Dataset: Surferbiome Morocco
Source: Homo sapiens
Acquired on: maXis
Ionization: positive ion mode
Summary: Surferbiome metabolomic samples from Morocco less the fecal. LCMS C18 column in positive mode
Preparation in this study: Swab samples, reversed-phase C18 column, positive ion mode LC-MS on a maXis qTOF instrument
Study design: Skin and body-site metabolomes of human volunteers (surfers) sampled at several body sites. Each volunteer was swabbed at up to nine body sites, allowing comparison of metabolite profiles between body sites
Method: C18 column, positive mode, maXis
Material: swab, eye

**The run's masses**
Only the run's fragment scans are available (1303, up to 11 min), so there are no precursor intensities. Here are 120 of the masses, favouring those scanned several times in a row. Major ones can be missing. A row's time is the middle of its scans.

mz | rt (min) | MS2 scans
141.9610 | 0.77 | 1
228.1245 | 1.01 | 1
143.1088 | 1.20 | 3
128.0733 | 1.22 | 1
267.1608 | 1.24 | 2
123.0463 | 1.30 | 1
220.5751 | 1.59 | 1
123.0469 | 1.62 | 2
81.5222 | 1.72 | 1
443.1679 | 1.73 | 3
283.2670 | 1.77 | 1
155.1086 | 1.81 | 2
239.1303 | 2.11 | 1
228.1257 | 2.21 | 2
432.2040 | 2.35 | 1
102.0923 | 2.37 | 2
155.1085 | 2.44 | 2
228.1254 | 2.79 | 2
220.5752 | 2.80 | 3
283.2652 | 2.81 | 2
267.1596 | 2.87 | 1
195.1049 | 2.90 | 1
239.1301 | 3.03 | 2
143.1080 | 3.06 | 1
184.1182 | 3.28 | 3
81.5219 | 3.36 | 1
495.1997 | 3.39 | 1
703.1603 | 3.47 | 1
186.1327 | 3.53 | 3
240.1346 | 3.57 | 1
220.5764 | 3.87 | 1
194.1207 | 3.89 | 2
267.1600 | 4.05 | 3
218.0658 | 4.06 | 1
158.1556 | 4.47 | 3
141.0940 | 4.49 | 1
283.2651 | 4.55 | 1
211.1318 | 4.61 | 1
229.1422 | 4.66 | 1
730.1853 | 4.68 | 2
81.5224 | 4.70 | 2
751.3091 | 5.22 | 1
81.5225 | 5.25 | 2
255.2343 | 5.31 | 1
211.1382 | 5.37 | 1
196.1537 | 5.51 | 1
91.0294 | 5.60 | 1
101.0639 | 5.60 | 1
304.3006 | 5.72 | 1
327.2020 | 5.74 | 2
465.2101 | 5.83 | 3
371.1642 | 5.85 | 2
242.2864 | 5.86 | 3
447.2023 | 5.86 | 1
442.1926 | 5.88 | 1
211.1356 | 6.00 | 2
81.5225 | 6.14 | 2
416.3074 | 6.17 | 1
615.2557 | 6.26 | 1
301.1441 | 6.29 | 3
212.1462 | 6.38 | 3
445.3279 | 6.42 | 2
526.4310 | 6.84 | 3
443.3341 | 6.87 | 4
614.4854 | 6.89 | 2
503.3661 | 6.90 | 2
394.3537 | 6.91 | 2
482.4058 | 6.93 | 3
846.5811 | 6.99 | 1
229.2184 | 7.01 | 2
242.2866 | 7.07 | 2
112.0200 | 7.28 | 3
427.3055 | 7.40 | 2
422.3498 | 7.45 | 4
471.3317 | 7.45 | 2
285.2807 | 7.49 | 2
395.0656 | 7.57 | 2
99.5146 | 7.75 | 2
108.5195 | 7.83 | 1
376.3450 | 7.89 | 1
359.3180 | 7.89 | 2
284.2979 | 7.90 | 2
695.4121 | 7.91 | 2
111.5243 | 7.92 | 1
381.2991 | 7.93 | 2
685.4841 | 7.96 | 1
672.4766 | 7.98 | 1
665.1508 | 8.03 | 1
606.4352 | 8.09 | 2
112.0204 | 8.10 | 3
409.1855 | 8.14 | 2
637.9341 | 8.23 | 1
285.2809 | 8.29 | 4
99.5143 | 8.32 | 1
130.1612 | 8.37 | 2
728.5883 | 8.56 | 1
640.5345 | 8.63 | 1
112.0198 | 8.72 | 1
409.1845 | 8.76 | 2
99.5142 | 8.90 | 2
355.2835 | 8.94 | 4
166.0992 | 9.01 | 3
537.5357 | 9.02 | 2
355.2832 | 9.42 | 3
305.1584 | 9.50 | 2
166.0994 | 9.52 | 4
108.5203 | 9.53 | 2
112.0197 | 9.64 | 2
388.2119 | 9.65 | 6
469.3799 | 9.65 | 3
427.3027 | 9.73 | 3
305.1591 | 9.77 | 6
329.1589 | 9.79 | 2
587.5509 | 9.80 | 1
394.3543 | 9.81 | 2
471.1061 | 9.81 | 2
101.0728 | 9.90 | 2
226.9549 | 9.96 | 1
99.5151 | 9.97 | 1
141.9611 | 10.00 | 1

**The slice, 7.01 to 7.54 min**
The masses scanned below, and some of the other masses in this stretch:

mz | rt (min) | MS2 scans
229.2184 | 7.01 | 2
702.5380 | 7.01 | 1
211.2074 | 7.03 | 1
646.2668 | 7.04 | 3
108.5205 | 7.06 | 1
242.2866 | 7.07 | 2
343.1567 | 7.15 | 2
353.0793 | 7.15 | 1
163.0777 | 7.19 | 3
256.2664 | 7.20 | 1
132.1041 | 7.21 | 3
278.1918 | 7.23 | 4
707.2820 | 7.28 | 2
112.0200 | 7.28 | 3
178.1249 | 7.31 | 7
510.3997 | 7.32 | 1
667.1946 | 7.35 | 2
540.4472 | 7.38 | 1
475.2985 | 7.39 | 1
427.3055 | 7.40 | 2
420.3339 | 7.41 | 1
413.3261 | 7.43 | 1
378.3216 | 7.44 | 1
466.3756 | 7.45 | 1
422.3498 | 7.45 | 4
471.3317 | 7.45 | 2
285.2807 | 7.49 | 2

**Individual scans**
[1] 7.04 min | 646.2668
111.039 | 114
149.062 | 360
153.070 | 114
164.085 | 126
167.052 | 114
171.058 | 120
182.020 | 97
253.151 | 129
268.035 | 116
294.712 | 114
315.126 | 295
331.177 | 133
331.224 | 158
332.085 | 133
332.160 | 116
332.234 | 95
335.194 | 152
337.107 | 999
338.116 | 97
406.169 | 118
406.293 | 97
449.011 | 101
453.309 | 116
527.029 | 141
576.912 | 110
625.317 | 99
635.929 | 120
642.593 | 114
Best ion formula, uncertain: C36H40NO10+. Another ion of the same compound would help confirm this. (p = 0.50).
Fragment ions:
  149.062 C9H9O2+
  153.070 C12H9+
  167.052 C12H7O+
  268.035 C7H10NO10+
  315.126 C18H19O5+
  331.177 C16H27O7+
  332.160 C11H26NO10+
  406.169 C24H24NO5+

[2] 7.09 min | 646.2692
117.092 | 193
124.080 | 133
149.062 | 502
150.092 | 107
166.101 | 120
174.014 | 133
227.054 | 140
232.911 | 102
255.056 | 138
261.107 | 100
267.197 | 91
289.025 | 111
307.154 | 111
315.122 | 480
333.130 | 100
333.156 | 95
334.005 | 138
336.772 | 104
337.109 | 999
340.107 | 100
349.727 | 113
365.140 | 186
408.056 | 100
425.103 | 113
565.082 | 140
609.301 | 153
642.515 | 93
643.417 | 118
[2M+NH4]+ of C18H18O5; best candidate, uncertain: Diethylene glycol dibenzoate, O=C(OCCOCCOC(=O)c1ccccc1)c1ccccc1. Another ion of the same compound would help confirm this. (p = 0.54).
Fragment ions:
  117.092 C6H13O2+
  149.062 C9H9O2+
  150.092 C9H12NO+
  267.197 C16H27O3+
  307.154 C17H23O5+
  333.130 C25H17O+
  333.156 C15H25O8+
  337.109 C20H17O5+
  340.107 C15H18NO8+
  365.140 C22H21O5+
  425.103 C26H17O6+

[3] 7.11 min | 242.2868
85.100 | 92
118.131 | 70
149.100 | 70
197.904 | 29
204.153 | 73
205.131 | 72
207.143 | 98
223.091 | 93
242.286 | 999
Best ion formula, uncertain: C16H36N+.

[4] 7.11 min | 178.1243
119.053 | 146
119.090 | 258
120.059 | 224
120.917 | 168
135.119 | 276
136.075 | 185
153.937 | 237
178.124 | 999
Best ion formula, uncertain: C11H16NO+.

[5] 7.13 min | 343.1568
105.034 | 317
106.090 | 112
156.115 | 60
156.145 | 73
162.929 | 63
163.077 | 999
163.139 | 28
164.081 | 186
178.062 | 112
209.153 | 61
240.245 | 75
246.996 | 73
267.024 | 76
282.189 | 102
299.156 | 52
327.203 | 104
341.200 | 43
[M+H]+ of C20H22O5; best candidate, uncertain: Di(propylene glycol) dibenzoate, CC(COCC(C)OC(=O)c1ccccc1)OC(=O)c1ccccc1. This scan alone may not settle the call. (p = 0.50).
Ranked candidates for C20H22O5 [M+H]+:
  Di(propylene glycol) dibenzoate, CC(COCC(C)OC(=O)c1ccccc1)OC(=O)c1ccccc1: 0.50
  2-(2-benzoyloxypropoxy)propyl benzoate, CC(COC(=O)c1ccccc1)OCC(C)OC(=O)c1ccccc1: 0.07
  3-(3-benzoyloxypropoxy)propyl benzoate, O=C(OCCCOCCCOC(=O)c1ccccc1)c1ccccc1: 0.05
  none of these: 0.38
Fragment ions:
  105.034 C7H5O+
  163.077 C10H11O2+

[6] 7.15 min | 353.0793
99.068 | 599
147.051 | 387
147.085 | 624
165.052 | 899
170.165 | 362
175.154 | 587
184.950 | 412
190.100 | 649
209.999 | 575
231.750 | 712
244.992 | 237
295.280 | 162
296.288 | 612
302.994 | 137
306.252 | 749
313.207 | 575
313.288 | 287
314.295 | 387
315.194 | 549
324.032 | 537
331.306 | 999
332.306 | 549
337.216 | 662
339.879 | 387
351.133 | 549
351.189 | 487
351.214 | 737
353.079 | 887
Best ion formula, uncertain: C18H18KO5+. Another ion of the same compound would help confirm this. Some main peaks are unassigned, so the spectrum may be mixed.

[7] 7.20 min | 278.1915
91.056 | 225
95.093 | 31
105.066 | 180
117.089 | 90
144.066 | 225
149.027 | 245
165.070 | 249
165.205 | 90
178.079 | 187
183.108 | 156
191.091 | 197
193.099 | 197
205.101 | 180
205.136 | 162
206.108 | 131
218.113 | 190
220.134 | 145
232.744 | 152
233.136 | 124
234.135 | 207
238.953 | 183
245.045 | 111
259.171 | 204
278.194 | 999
Best ion formula, uncertain: C20H24N+.

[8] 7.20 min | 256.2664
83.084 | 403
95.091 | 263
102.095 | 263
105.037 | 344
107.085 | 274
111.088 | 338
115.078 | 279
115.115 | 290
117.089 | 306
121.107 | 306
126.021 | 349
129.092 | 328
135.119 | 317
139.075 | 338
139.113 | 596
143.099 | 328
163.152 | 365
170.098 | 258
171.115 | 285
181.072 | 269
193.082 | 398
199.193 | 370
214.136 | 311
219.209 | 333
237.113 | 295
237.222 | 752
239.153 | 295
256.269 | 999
Best ion formula, uncertain: C16H34NO+. This spectrum alone may not be enough to confirm it. Some main peaks are unassigned, so the spectrum may be mixed.

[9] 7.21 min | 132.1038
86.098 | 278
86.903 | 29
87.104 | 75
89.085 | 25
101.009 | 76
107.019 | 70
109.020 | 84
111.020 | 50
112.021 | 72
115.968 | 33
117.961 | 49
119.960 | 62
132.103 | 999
Composition C6H14NO2+; not identified further. This scan alone may not settle the call.

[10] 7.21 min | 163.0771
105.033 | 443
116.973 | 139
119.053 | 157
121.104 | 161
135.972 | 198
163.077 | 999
Best ion formula, uncertain: C10H11O2+. May be an in-source fragment.

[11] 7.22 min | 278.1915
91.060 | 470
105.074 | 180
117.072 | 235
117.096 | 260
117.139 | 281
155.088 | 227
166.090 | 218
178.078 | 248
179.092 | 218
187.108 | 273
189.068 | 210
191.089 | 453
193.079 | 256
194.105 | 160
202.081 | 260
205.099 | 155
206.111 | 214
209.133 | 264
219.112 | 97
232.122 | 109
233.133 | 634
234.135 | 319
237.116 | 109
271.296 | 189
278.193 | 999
Composition C20H24N+; not identified further. Some main peaks are unassigned, so the spectrum may be mixed.

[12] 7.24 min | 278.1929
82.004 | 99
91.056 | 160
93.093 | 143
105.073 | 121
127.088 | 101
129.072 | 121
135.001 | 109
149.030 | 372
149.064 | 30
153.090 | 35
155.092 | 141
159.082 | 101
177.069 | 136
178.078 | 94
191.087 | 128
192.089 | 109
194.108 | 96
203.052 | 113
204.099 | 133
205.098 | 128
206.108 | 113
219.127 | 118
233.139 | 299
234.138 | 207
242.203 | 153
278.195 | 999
Best ion formula, uncertain: C20H24N+.

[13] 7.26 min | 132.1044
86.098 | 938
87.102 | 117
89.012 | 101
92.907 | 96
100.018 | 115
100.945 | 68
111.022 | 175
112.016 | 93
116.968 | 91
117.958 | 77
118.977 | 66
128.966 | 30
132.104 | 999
Mass differences fit CH2O2 to 86.098. Low-mass fragments fit 86.098 C5H12N+. No confident formula. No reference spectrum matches.

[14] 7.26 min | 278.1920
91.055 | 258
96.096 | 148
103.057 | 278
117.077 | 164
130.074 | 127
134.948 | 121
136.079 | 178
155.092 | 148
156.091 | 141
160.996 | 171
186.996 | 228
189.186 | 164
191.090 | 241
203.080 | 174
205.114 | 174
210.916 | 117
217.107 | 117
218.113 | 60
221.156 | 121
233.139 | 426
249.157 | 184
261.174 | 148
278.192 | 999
Best ion formula, uncertain: C20H24N+. Some main peaks are unassigned, so the spectrum may be mixed.

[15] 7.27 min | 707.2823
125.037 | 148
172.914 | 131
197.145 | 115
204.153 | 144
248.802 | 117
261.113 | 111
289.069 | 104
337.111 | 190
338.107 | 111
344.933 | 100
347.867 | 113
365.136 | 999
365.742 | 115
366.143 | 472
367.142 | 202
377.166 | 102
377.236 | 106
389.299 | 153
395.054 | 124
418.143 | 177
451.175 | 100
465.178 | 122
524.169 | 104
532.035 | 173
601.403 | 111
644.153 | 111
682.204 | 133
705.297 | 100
Best ion formula, uncertain: C40H44NaO10+. Another ion of the same compound would help confirm this. (p = 0.51).
Fragment ions:
  377.166 C20H25O7+

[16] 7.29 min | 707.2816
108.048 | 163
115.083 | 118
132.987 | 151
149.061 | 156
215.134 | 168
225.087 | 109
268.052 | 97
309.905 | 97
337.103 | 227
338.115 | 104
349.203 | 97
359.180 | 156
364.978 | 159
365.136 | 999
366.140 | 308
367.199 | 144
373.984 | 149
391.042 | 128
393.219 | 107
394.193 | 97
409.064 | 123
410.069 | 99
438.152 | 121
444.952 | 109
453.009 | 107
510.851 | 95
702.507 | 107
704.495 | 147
Best ion formula, uncertain: C40H44NaO10+. Another ion of the same compound would help confirm this. (p = 0.61).
Fragment ions:
  149.061 C9H9O2+
  367.199 C16H31O9+
  391.042 C19H12NaO8+

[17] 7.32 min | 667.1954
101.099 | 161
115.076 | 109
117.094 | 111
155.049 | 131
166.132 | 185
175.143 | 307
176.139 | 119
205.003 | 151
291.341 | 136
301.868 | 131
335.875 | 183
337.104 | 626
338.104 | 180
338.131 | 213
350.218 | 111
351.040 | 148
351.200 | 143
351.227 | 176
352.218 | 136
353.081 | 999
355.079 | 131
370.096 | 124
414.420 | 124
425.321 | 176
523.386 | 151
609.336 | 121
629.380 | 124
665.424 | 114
Low-mass fragments fit 117.094 C6H13O2+. No confident formula. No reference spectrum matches.

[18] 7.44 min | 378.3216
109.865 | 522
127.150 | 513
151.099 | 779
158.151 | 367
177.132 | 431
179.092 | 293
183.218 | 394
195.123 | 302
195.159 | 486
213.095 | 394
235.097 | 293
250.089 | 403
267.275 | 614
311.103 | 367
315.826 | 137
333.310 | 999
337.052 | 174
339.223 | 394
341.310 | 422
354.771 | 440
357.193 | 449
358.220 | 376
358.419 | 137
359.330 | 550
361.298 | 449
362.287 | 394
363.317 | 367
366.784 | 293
Mass differences fit NH3 to 361.298. Low-mass fragments fit 127.150 C9H19+. No confident formula. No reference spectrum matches.

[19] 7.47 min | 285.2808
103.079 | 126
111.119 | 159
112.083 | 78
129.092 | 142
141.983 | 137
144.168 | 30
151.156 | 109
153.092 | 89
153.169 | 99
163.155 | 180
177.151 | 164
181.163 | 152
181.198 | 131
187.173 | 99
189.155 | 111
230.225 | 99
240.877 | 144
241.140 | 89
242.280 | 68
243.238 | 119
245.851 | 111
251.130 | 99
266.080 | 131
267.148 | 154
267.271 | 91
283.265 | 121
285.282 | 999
Best ion formula, uncertain: C18H37O2+.

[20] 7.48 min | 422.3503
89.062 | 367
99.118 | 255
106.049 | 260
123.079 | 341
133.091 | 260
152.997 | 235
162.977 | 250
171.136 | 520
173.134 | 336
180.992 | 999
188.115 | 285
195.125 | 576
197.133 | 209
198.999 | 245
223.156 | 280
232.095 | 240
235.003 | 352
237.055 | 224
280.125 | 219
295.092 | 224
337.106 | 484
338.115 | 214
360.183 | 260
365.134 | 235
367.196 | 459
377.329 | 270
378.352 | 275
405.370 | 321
Mass differences fit CH3NO to 377.329. Low-mass fragments fit 99.118 C7H15+, 89.062 C4H9O2+. No confident formula. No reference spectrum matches.

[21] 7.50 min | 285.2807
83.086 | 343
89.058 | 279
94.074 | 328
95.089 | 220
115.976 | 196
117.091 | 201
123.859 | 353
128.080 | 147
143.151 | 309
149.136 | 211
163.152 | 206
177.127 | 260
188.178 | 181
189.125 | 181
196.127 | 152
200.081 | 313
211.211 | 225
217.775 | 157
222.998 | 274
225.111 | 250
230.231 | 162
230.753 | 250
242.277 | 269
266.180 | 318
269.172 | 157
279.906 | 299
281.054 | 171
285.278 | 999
Mass differences fit HNCO to 242.277. Low-mass fragments fit 83.086 C6H11+. No confident formula. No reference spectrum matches.

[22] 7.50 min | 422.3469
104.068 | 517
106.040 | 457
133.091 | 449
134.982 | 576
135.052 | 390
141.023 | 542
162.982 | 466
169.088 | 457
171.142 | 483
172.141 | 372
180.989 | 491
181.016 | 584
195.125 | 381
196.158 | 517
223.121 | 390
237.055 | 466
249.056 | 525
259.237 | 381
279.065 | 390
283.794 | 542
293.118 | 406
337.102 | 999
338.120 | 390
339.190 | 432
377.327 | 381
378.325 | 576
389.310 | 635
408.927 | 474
Mass differences fit CH3NO to 377.327. No confident formula. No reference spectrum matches.

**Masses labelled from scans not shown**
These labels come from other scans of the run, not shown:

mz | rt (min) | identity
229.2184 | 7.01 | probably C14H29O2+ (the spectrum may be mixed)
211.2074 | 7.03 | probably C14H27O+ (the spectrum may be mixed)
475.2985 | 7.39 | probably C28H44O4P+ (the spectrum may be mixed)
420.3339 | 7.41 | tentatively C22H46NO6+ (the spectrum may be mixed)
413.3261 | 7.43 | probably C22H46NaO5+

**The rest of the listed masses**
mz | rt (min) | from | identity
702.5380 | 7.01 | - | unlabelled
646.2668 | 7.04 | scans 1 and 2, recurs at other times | tentatively Diethylene glycol dibenzoate, C18H18O5 [2M+NH4]+, usually a lab contaminant (perhaps background, or a peak's tail)
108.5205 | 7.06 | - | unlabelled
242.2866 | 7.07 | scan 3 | tentatively C16H36N+
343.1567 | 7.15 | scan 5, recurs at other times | tentatively Di(propylene glycol) dibenzoate, C20H22O5 [M+H]+, usually a lab contaminant (perhaps background, or a peak's tail)
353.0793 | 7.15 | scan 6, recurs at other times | tentatively C18H18KO5+ (the spectrum may be mixed) (perhaps background, or a peak's tail)
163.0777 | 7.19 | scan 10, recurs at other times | tentatively C10H11O2+ (perhaps background, or a peak's tail)
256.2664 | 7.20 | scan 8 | tentatively C16H34NO+ (the spectrum may be mixed)
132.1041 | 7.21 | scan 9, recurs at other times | probably C6H14NO2+ (perhaps background, or a peak's tail)
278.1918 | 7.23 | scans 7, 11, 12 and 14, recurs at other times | tentatively C20H24N+ (perhaps background, or a peak's tail)
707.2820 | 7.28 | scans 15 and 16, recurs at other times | tentatively C40H44NaO10+ (perhaps background, or a peak's tail)
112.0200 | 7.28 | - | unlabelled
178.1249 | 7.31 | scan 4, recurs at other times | tentatively C11H16NO+ (perhaps background, or a peak's tail)
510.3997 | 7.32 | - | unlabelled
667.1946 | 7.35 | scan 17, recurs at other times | unlabelled (perhaps background, or a peak's tail)
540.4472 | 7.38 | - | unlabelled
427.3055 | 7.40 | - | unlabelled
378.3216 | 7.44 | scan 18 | unlabelled
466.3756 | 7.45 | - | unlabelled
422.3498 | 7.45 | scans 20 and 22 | unlabelled
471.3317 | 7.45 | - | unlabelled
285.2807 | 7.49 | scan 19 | tentatively C18H37O2+